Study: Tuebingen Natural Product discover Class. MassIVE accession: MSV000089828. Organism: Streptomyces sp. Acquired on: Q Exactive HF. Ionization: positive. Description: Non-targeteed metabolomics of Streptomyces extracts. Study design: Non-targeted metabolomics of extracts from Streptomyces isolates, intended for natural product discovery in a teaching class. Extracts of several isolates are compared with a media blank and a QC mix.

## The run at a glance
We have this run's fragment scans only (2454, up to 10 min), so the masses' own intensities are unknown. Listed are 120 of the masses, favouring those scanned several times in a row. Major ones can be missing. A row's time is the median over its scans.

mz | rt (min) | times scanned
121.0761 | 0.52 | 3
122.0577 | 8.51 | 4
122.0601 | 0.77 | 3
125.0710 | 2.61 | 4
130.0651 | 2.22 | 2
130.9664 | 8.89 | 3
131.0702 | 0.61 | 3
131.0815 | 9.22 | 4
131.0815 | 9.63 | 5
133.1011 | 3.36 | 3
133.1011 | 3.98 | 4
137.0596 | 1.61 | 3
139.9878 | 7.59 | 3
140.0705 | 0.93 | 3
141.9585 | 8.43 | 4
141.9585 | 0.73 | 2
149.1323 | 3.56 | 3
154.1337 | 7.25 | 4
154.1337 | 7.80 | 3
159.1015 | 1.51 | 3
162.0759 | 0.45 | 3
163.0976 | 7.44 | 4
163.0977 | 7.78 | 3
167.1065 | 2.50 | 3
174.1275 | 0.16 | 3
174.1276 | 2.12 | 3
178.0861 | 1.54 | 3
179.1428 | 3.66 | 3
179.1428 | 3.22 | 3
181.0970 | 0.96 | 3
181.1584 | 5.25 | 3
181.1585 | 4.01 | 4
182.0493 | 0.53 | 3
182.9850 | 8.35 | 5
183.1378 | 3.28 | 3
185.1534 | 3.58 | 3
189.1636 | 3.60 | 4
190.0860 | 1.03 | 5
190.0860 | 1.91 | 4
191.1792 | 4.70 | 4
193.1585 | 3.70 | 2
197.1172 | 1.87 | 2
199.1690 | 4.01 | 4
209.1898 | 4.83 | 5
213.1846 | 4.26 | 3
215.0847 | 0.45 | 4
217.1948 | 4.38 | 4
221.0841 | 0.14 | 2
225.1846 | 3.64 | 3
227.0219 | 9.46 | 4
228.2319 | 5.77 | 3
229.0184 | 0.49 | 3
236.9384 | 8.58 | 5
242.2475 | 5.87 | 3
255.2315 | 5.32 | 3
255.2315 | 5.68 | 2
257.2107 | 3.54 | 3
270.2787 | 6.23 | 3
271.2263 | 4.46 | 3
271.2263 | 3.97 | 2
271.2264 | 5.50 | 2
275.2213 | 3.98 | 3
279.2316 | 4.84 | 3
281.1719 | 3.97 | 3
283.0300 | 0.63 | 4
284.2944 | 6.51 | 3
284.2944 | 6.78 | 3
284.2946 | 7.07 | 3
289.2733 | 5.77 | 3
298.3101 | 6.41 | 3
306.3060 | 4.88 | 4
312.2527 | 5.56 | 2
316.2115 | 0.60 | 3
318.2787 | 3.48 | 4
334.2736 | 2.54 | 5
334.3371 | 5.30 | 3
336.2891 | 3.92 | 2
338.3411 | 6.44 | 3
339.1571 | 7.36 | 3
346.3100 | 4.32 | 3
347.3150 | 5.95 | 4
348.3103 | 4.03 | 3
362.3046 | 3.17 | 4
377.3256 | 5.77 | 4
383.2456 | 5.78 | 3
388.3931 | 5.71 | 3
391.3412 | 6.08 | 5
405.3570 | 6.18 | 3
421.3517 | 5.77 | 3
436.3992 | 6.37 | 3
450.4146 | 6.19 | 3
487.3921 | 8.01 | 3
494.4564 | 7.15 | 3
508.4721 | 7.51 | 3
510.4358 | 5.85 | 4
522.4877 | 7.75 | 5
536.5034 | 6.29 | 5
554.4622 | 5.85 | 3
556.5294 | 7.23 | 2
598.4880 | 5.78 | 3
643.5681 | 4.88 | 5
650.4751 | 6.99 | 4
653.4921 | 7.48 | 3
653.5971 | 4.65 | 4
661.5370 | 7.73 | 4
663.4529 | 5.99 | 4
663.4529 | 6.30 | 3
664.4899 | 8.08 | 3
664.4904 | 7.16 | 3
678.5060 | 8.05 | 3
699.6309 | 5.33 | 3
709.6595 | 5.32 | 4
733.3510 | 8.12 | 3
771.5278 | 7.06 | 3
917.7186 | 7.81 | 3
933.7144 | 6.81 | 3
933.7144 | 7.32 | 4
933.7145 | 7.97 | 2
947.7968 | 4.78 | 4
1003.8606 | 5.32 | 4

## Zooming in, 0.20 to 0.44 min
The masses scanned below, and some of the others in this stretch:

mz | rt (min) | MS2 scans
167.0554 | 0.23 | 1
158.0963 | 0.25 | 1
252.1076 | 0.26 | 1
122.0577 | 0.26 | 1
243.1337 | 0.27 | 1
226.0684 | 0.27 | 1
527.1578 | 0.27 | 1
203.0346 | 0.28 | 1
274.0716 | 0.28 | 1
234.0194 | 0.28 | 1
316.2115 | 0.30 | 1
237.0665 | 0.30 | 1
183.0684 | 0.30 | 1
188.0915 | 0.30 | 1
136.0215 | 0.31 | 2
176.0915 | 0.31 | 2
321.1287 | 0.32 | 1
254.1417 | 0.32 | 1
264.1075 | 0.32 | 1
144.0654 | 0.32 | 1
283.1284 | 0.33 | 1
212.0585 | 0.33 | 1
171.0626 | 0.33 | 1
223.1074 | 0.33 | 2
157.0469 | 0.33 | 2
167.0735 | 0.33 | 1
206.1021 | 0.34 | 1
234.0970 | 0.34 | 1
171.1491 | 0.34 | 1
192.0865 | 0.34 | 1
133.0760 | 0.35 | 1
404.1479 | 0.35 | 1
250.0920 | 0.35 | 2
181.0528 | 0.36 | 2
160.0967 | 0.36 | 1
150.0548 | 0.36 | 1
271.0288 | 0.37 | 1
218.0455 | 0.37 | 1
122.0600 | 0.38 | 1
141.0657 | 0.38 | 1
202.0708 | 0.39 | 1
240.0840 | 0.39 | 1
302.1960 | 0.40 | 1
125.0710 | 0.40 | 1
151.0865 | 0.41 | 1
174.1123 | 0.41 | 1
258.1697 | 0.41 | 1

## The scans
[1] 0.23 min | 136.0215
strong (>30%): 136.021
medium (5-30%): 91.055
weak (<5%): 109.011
Tentative composition C7H6NS+.

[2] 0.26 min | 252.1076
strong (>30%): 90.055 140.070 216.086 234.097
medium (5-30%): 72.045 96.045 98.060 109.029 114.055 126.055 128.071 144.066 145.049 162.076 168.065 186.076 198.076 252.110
[M+H]+ of C9H17NO7; best candidate, uncertain: CC(NC(C=O)C(O)C(O)C(O)CO)C(=O)O.
Peak assignments:
m/z 72.045 C3H6NO+
m/z 90.055 C3H8NO2+
m/z 96.045 C5H6NO+
m/z 98.060 C5H8NO+
m/z 109.029 C6H5O2+
m/z 114.055 C5H8NO2+
m/z 126.055 C6H8NO2+
m/z 128.071 C6H10NO2+
m/z 140.070 C7H10NO2+
m/z 144.066 C6H10NO3+
m/z 145.049 C6H9O4+
m/z 162.076 C6H12NO4+
m/z 168.065 C8H10NO3+
m/z 186.076 C8H12NO4+
m/z 198.076 C9H12NO4+
m/z 216.086 C9H14NO5+
m/z 234.097 C9H16NO6+
m/z 252.110 precursor
Ranked candidates for C9H17NO7 [M+H]+:
CC(NC(C=O)C(O)C(O)C(O)CO)C(=O)O 0.54
CC(OC(C(N)C=O)C(O)C(O)CO)C(=O)O 0.12
Muramic acid, CC(OC1C(N)C(O)OC(CO)C1O)C(=O)O 0.03
not listed 0.31

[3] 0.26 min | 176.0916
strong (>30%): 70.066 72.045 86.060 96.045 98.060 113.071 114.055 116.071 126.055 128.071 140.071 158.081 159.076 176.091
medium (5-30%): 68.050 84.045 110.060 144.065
The ion is C7H14NO4+.
Peak assignments:
m/z 68.050 C4H6N+
m/z 70.066 C4H8N+
m/z 72.045 C3H6NO+
m/z 84.045 C4H6NO+
m/z 86.060 C4H8NO+
m/z 96.045 C5H6NO+
m/z 98.060 C5H8NO+
m/z 110.060 C6H8NO+
m/z 114.055 C5H8NO2+
m/z 116.071 C5H10NO2+
m/z 126.055 C6H8NO2+
m/z 128.071 C6H10NO2+
m/z 140.071 C7H10NO2+
m/z 144.065 C6H10NO3+
m/z 158.081 C7H12NO3+
m/z 176.091 precursor

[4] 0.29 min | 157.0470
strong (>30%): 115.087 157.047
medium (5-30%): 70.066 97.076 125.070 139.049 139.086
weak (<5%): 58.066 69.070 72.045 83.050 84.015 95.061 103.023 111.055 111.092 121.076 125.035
Low-mass fragments fit 125.035 C5H5N2O2+, 111.055 C5H7N2O+.

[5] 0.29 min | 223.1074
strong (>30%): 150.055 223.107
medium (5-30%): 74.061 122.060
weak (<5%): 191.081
Ion C11H15N2O3+, likely [M+H]+ of C11H14N2O3; structure open.
Peak assignments:
m/z 74.061 C3H8NO+
m/z 122.060 C7H8NO+
m/z 150.055 C8H8NO2+
m/z 191.081 C10H11N2O2+
m/z 223.107 precursor

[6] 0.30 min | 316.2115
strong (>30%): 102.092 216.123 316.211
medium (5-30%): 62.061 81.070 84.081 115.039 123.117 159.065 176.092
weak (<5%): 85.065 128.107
[M+H]+ of C16H29NO5; a weak lead is COC(=O)CCC(=O)OCCN1C(C)(C)CC(O)CC1(C)C or something close to it.
Peak assignments:
m/z 62.061 C2H8NO+
m/z 81.070 C6H9+
m/z 84.081 C5H10N+
m/z 85.065 C5H9O+
m/z 102.092 C5H12NO+
m/z 115.039 C5H7O3+
m/z 123.117 C9H15+
m/z 128.107 C7H14NO+
m/z 159.065 C7H11O4+
m/z 176.092 C7H14NO4+
m/z 216.123 C10H18NO4+
m/z 316.211 precursor
Ranked candidates for C16H29NO5 [M+H]+:
COC(=O)CCC(=O)OCCN1C(C)(C)CC(O)CC1(C)C 0.32
C=C(CC(=O)OC)OOCCN1C(C)(C)CC(O)CC1(C)C 0.06
COC(=O)CCC(=O)OCCN1C(C)(C)CCC(O)C1(C)C 0.05
COC(=O)CCC(=O)OC1CC(C)(C)N(CCO)C(C)(C)C1 (in silico) 0.03
not listed 0.54

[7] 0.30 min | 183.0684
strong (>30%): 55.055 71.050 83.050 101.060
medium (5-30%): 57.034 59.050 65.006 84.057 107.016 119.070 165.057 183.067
Ion C6H15O4S+, likely [M+H]+ of C6H14O4S; structure open.
Peak assignments:
m/z 55.055 C4H7+
m/z 57.034 C3H5O+
m/z 59.050 C3H7O+
m/z 65.006 CH5OS+
m/z 71.050 C4H7O+
m/z 83.050 C5H7O+
m/z 101.060 C5H9O2+
m/z 107.016 C3H7O2S+
m/z 119.070 C5H11O3+
m/z 165.057 C6H13O3S+
m/z 183.067 precursor

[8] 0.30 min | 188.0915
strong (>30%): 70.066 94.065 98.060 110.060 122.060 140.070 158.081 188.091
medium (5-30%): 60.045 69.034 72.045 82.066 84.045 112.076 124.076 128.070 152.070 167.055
The ion is C8H14NO4+.
Peak assignments:
m/z 60.045 C2H6NO+
m/z 69.034 C4H5O+
m/z 70.066 C4H8N+
m/z 72.045 C3H6NO+
m/z 82.066 C5H8N+
m/z 84.045 C4H6NO+
m/z 94.065 C6H8N+
m/z 98.060 C5H8NO+
m/z 110.060 C6H8NO+
m/z 112.076 C6H10NO+
m/z 122.060 C7H8NO+
m/z 124.076 C7H10NO+
m/z 128.070 C6H10NO2+
m/z 140.070 C7H10NO2+
m/z 152.070 C8H10NO2+
m/z 158.081 C7H12NO3+
m/z 188.091 precursor

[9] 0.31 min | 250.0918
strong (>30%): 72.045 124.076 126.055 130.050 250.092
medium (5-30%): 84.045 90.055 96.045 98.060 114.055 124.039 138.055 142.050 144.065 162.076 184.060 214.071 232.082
The ion is C9H16NO7+.
Peak assignments:
m/z 72.045 C3H6NO+
m/z 84.045 C4H6NO+
m/z 90.055 C3H8NO2+
m/z 96.045 C5H6NO+
m/z 98.060 C5H8NO+
m/z 114.055 C5H8NO2+
m/z 124.039 C6H6NO2+
m/z 124.076 C7H10NO+
m/z 126.055 C6H8NO2+
m/z 130.050 C5H8NO3+
m/z 138.055 C7H8NO2+
m/z 142.050 C6H8NO3+
m/z 144.065 C6H10NO3+
m/z 162.076 C6H12NO4+
m/z 184.060 C8H10NO4+
m/z 214.071 C9H12NO5+
m/z 232.082 C9H14NO6+
m/z 250.092 precursor

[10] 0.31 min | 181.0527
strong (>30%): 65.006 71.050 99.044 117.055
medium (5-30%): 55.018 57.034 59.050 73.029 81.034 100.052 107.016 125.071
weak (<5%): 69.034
Ion C6H13O4S+, likely [M+H]+ of C6H12O4S; structure open.
Peak assignments:
m/z 55.018 C3H3O+
m/z 57.034 C3H5O+
m/z 59.050 C3H7O+
m/z 65.006 CH5OS+
m/z 69.034 C4H5O+
m/z 71.050 C4H7O+
m/z 73.029 C3H5O2+
m/z 81.034 C5H5O+
m/z 99.044 C5H7O2+
m/z 107.016 C3H7O2S+
m/z 117.055 C5H9O3+

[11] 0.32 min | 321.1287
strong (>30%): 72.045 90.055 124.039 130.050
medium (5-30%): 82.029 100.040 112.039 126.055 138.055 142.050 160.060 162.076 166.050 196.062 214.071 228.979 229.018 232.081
Ion C12H21N2O8+, likely [M+H]+ of C12H20N2O8; structure open.
Peak assignments:
m/z 72.045 C3H6NO+
m/z 82.029 C4H4NO+
m/z 90.055 C3H8NO2+
m/z 100.040 C4H6NO2+
m/z 112.039 C5H6NO2+
m/z 124.039 C6H6NO2+
m/z 126.055 C6H8NO2+
m/z 130.050 C5H8NO3+
m/z 138.055 C7H8NO2+
m/z 142.050 C6H8NO3+
m/z 160.060 C6H10NO4+
m/z 162.076 C6H12NO4+
m/z 166.050 C8H8NO3+
m/z 214.071 C9H12NO5+
m/z 232.081 C9H14NO6+

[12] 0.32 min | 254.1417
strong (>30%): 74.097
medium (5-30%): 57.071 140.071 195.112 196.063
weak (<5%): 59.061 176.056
Low-mass fragments fit 74.097 C4H12N+. Candidate ion formulas, none certain: C10H24NO4S+ 0.10.

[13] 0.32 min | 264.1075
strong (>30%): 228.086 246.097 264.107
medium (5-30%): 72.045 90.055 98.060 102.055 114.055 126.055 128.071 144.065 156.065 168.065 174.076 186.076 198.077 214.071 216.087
The ion is C10H18NO7+.
Peak assignments:
m/z 72.045 C3H6NO+
m/z 90.055 C3H8NO2+
m/z 98.060 C5H8NO+
m/z 102.055 C4H8NO2+
m/z 114.055 C5H8NO2+
m/z 126.055 C6H8NO2+
m/z 128.071 C6H10NO2+
m/z 144.065 C6H10NO3+
m/z 156.065 C7H10NO3+
m/z 168.065 C8H10NO3+
m/z 174.076 C7H12NO4+
m/z 186.076 C8H12NO4+
m/z 198.077 C9H12NO4+
m/z 214.071 C9H12NO5+
m/z 216.087 C9H14NO5+
m/z 228.086 C10H14NO5+
m/z 246.097 C10H16NO6+
m/z 264.107 precursor

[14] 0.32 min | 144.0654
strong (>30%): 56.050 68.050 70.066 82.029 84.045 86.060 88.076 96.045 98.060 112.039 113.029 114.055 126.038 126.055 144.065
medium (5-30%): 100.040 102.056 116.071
The ion is C6H10NO3+.
Peak assignments:
m/z 56.050 C3H6N+
m/z 68.050 C4H6N+
m/z 70.066 C4H8N+
m/z 82.029 C4H4NO+
m/z 84.045 C4H6NO+
m/z 86.060 C4H8NO+
m/z 88.076 C4H10NO+
m/z 96.045 C5H6NO+
m/z 98.060 C5H8NO+
m/z 100.040 C4H6NO2+
m/z 102.056 C4H8NO2+
m/z 112.039 C5H6NO2+
m/z 114.055 C5H8NO2+
m/z 116.071 C5H10NO2+
m/z 126.055 C6H8NO2+
m/z 144.065 precursor

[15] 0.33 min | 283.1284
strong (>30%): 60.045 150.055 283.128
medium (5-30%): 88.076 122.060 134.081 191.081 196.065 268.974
Tentative composition C13H19N2O5+.
Peak assignments:
m/z 60.045 C2H6NO+
m/z 88.076 C4H10NO+
m/z 122.060 C7H8NO+
m/z 134.081 C5H12NO3+
m/z 150.055 C8H8NO2+
m/z 191.081 C10H11N2O2+
m/z 283.128 precursor

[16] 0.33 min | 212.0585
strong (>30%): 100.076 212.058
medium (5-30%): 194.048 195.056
Candidate ion formulas, none certain: C6H14NO5S+ 0.83; C9H11ClN3O+ 0.16. If right, neutral C6H13NO5S, [M+H]+. If C6H14NO5S+: fragments: 194.048 C6H12NO4S+, 100.076 C5H10NO+. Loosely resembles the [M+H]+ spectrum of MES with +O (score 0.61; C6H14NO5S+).

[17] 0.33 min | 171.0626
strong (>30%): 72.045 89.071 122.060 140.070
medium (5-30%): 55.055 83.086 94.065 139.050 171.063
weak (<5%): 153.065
Tentative composition C6H12NaO4+. The call may need more than this one scan. Much of the strong signal is not assigned to this ion.

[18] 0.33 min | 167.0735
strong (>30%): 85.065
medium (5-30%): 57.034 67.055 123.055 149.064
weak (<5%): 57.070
Ion C6H15O3S+, likely [M+H]+ of C6H14O3S; structure open.
Peak assignments:
m/z 57.034 C3H5O+
m/z 57.070 C4H9+
m/z 67.055 C5H7+
m/z 85.065 C5H9O+
m/z 149.064 C6H13O2S+
Ranked candidates for C6H14O3S [M+H]+:
C[S+]([O-])CCC(O)CCO (in silico) 0.15
CC(O)C(O)CC[S+](C)[O-] (in silico) 0.06
not listed 0.79

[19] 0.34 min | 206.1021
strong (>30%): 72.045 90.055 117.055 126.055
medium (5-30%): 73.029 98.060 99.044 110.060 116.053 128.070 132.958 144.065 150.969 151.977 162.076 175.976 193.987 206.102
The ion is C8H16NO5+.
Peak assignments:
m/z 72.045 C3H6NO+
m/z 73.029 C3H5O2+
m/z 90.055 C3H8NO2+
m/z 98.060 C5H8NO+
m/z 99.044 C5H7O2+
m/z 110.060 C6H8NO+
m/z 117.055 C5H9O3+
m/z 126.055 C6H8NO2+
m/z 128.070 C6H10NO2+
m/z 144.065 C6H10NO3+
m/z 162.076 C6H12NO4+
m/z 206.102 precursor

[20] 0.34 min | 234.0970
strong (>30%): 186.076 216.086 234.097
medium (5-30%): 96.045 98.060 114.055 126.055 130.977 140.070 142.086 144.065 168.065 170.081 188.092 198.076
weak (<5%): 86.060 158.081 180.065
Appears at about the same time as scan 2, and together they fit one molecule, C9H17NO7, as [M+H]+ there and [M+H-H2O]+ here. The ion is then C9H16NO6+.
Peak assignments:
m/z 86.060 C4H8NO+
m/z 96.045 C5H6NO+
m/z 98.060 C5H8NO+
m/z 114.055 C5H8NO2+
m/z 126.055 C6H8NO2+
m/z 140.070 C7H10NO2+
m/z 142.086 C7H12NO2+
m/z 144.065 C6H10NO3+
m/z 158.081 C7H12NO3+
m/z 168.065 C8H10NO3+
m/z 170.081 C8H12NO3+
m/z 180.065 C9H10NO3+
m/z 186.076 C8H12NO4+
m/z 188.092 C8H14NO4+
m/z 198.076 C9H12NO4+
m/z 216.086 C9H14NO5+
m/z 234.097 precursor
Ranked candidates for C9H17NO7 [M+H-H2O]+:
CC(NC(C=O)C(O)C(O)C(O)CO)C(=O)O 0.27
not listed 0.73

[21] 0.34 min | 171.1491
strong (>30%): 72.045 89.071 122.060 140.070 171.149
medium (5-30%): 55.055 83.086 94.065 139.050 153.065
Ion C9H19N2O+, likely [M+H]+ of C9H18N2O; structure open.

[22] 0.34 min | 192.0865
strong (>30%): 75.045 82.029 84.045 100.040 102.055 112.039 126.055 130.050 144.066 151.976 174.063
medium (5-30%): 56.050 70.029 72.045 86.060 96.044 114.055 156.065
Ion C7H14NO5+, likely [M+H]+ of C7H13NO5; structure open.
Peak assignments:
m/z 56.050 C3H6N+
m/z 70.029 C3H4NO+
m/z 72.045 C3H6NO+
m/z 75.045 C3H7O2+
m/z 82.029 C4H4NO+
m/z 84.045 C4H6NO+
m/z 86.060 C4H8NO+
m/z 96.044 C5H6NO+
m/z 100.040 C4H6NO2+
m/z 102.055 C4H8NO2+
m/z 112.039 C5H6NO2+
m/z 114.055 C5H8NO2+
m/z 126.055 C6H8NO2+
m/z 130.050 C5H8NO3+
m/z 144.066 C6H10NO3+
m/z 156.065 C7H10NO3+

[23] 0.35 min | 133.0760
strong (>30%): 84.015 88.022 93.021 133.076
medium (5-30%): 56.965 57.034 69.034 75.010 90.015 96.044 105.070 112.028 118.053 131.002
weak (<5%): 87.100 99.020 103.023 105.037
The ion is C8H9N2+. This ion alone may not settle the call. Much of the strong signal is not assigned to this ion.

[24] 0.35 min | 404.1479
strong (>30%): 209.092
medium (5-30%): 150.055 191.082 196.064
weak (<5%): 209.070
Low-mass fragments fit 150.055 C8H8NO2+.

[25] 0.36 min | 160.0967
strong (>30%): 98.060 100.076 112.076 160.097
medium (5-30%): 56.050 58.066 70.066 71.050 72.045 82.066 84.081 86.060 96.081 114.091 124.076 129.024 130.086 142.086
The ion is C7H14NO3+.
Peak assignments:
m/z 56.050 C3H6N+
m/z 58.066 C3H8N+
m/z 70.066 C4H8N+
m/z 71.050 C4H7O+
m/z 72.045 C3H6NO+
m/z 82.066 C5H8N+
m/z 84.081 C5H10N+
m/z 86.060 C4H8NO+
m/z 96.081 C6H10N+
m/z 98.060 C5H8NO+
m/z 100.076 C5H10NO+
m/z 112.076 C6H10NO+
m/z 114.091 C6H12NO+
m/z 124.076 C7H10NO+
m/z 130.086 C6H12NO2+
m/z 142.086 C7H12NO2+
m/z 160.097 precursor

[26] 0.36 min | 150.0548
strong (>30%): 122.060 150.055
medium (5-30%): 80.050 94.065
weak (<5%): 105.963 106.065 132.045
The ion is C8H8NO2+.
Peak assignments:
m/z 80.050 C5H6N+
m/z 94.065 C6H8N+
m/z 106.065 C7H8N+
m/z 122.060 C7H8NO+
m/z 132.045 C8H6NO+
m/z 150.055 precursor

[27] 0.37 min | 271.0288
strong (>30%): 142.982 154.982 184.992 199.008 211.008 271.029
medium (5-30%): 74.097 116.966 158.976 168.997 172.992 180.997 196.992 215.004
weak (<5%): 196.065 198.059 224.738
Precursor loses C2H4O2 to 211.008.

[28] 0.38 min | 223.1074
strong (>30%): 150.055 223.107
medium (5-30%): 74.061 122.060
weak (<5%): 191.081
Ion C11H15N2O3+, likely [M+H]+ of C11H14N2O3; structure open.
Peak assignments:
m/z 74.061 C3H8NO+
m/z 122.060 C7H8NO+
m/z 150.055 C8H8NO2+
m/z 191.081 C10H11N2O2+
m/z 223.107 precursor

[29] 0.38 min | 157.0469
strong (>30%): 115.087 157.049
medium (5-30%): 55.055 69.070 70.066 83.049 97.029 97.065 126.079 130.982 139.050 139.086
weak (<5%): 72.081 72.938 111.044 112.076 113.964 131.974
Low-mass fragments fit 55.055 C4H7+.

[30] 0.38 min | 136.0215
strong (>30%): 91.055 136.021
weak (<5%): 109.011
Tentative composition C7H6NS+.

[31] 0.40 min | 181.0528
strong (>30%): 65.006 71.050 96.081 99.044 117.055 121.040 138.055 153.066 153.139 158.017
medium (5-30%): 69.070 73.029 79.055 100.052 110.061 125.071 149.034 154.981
Low-mass fragments fit 117.055 C5H9O3+, 79.055 C6H7+, 73.029 C3H5O2+, 71.050 C4H7O+, 69.070 C5H9+.

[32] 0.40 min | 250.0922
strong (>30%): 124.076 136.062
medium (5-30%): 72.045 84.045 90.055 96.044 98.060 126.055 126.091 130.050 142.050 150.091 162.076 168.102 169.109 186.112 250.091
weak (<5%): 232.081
The ion is C9H16NO7+. This scan alone may not settle the call.
Peak assignments:
m/z 72.045 C3H6NO+
m/z 84.045 C4H6NO+
m/z 90.055 C3H8NO2+
m/z 96.044 C5H6NO+
m/z 98.060 C5H8NO+
m/z 124.076 C7H10NO+
m/z 126.055 C6H8NO2+
m/z 126.091 C7H12NO+
m/z 130.050 C5H8NO3+
m/z 142.050 C6H8NO3+
m/z 162.076 C6H12NO4+
m/z 250.091 precursor

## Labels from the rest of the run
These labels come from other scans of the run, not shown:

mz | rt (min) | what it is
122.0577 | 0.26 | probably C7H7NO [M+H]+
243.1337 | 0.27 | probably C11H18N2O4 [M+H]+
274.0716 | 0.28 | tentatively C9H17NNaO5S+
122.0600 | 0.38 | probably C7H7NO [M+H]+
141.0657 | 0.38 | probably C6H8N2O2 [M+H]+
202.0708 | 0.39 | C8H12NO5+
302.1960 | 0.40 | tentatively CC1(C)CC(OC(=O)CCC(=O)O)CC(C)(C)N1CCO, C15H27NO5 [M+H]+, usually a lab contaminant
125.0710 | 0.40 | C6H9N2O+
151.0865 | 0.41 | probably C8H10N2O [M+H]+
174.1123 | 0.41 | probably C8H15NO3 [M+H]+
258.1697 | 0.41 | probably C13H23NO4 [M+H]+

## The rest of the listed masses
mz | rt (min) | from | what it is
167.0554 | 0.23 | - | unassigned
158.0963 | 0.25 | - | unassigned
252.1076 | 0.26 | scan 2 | tentatively CC(NC(C=O)C(O)C(O)C(O)CO)C(=O)O, C9H17NO7 [M+H]+
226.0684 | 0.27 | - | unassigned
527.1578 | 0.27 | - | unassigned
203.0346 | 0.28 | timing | probably [M+Na]+ of the molecule that gives 181.0528 (C6H12O4S)
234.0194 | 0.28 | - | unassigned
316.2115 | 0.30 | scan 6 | tentatively COC(=O)CCC(=O)OCCN1C(C)(C)CC(O)CC1(C)C or an isomer, C16H29NO5 [M+H]+, usually a lab contaminant
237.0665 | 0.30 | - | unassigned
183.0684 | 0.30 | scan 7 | probably C6H14O4S [M+H]+
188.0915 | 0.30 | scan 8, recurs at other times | C8H14NO4+ (perhaps background, or a peak's tail)
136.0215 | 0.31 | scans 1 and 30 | tentatively C7H6NS+
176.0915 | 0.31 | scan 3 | C7H14NO4+
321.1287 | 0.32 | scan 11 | probably C12H20N2O8 [M+H]+
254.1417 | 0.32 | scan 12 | unassigned
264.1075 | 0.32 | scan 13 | C10H18NO7+
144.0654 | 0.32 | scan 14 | C6H10NO3+
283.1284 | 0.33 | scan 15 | tentatively C13H19N2O5+
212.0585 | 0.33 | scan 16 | unassigned
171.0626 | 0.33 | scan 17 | tentatively C6H12NaO4+ (the spectrum may be mixed)
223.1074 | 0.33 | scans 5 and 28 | probably C11H14N2O3 [M+H]+
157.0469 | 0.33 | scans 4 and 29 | unassigned
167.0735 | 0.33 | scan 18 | probably C6H14O3S [M+H]+
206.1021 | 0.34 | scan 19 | C8H16NO5+
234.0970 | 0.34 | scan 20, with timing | probably [M+H-H2O]+ of the molecule that gives 252.1076 (tentatively CC(NC(C=O)C(O)C(O)C(O)CO)C(=O)O)
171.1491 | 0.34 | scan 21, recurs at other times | probably C9H18N2O [M+H]+ (perhaps background, or a peak's tail)
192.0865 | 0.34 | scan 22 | probably C7H13NO5 [M+H]+
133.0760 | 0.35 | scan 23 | probably C8H9N2+ (the spectrum may be mixed)
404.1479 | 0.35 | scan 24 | unassigned
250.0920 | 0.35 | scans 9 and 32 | C9H16NO7+
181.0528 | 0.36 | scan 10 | probably C6H12O4S [M+H]+
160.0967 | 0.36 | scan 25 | C7H14NO3+
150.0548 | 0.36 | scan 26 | C8H8NO2+
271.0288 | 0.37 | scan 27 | unassigned
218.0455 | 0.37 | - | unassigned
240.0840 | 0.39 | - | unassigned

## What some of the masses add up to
- At 0.26 min, 2 masses probably come from one molecule, tentatively CC(NC(C=O)C(O)C(O)C(O)CO)C(=O)O (C9H17NO7): 252.1076 [M+H]+ and 234.0970 [M+H-H2O]+.
- At 0.36 min, 2 masses probably come from one molecule, C6H12O4S: 181.0528 [M+H]+ and 203.0346 [M+Na]+.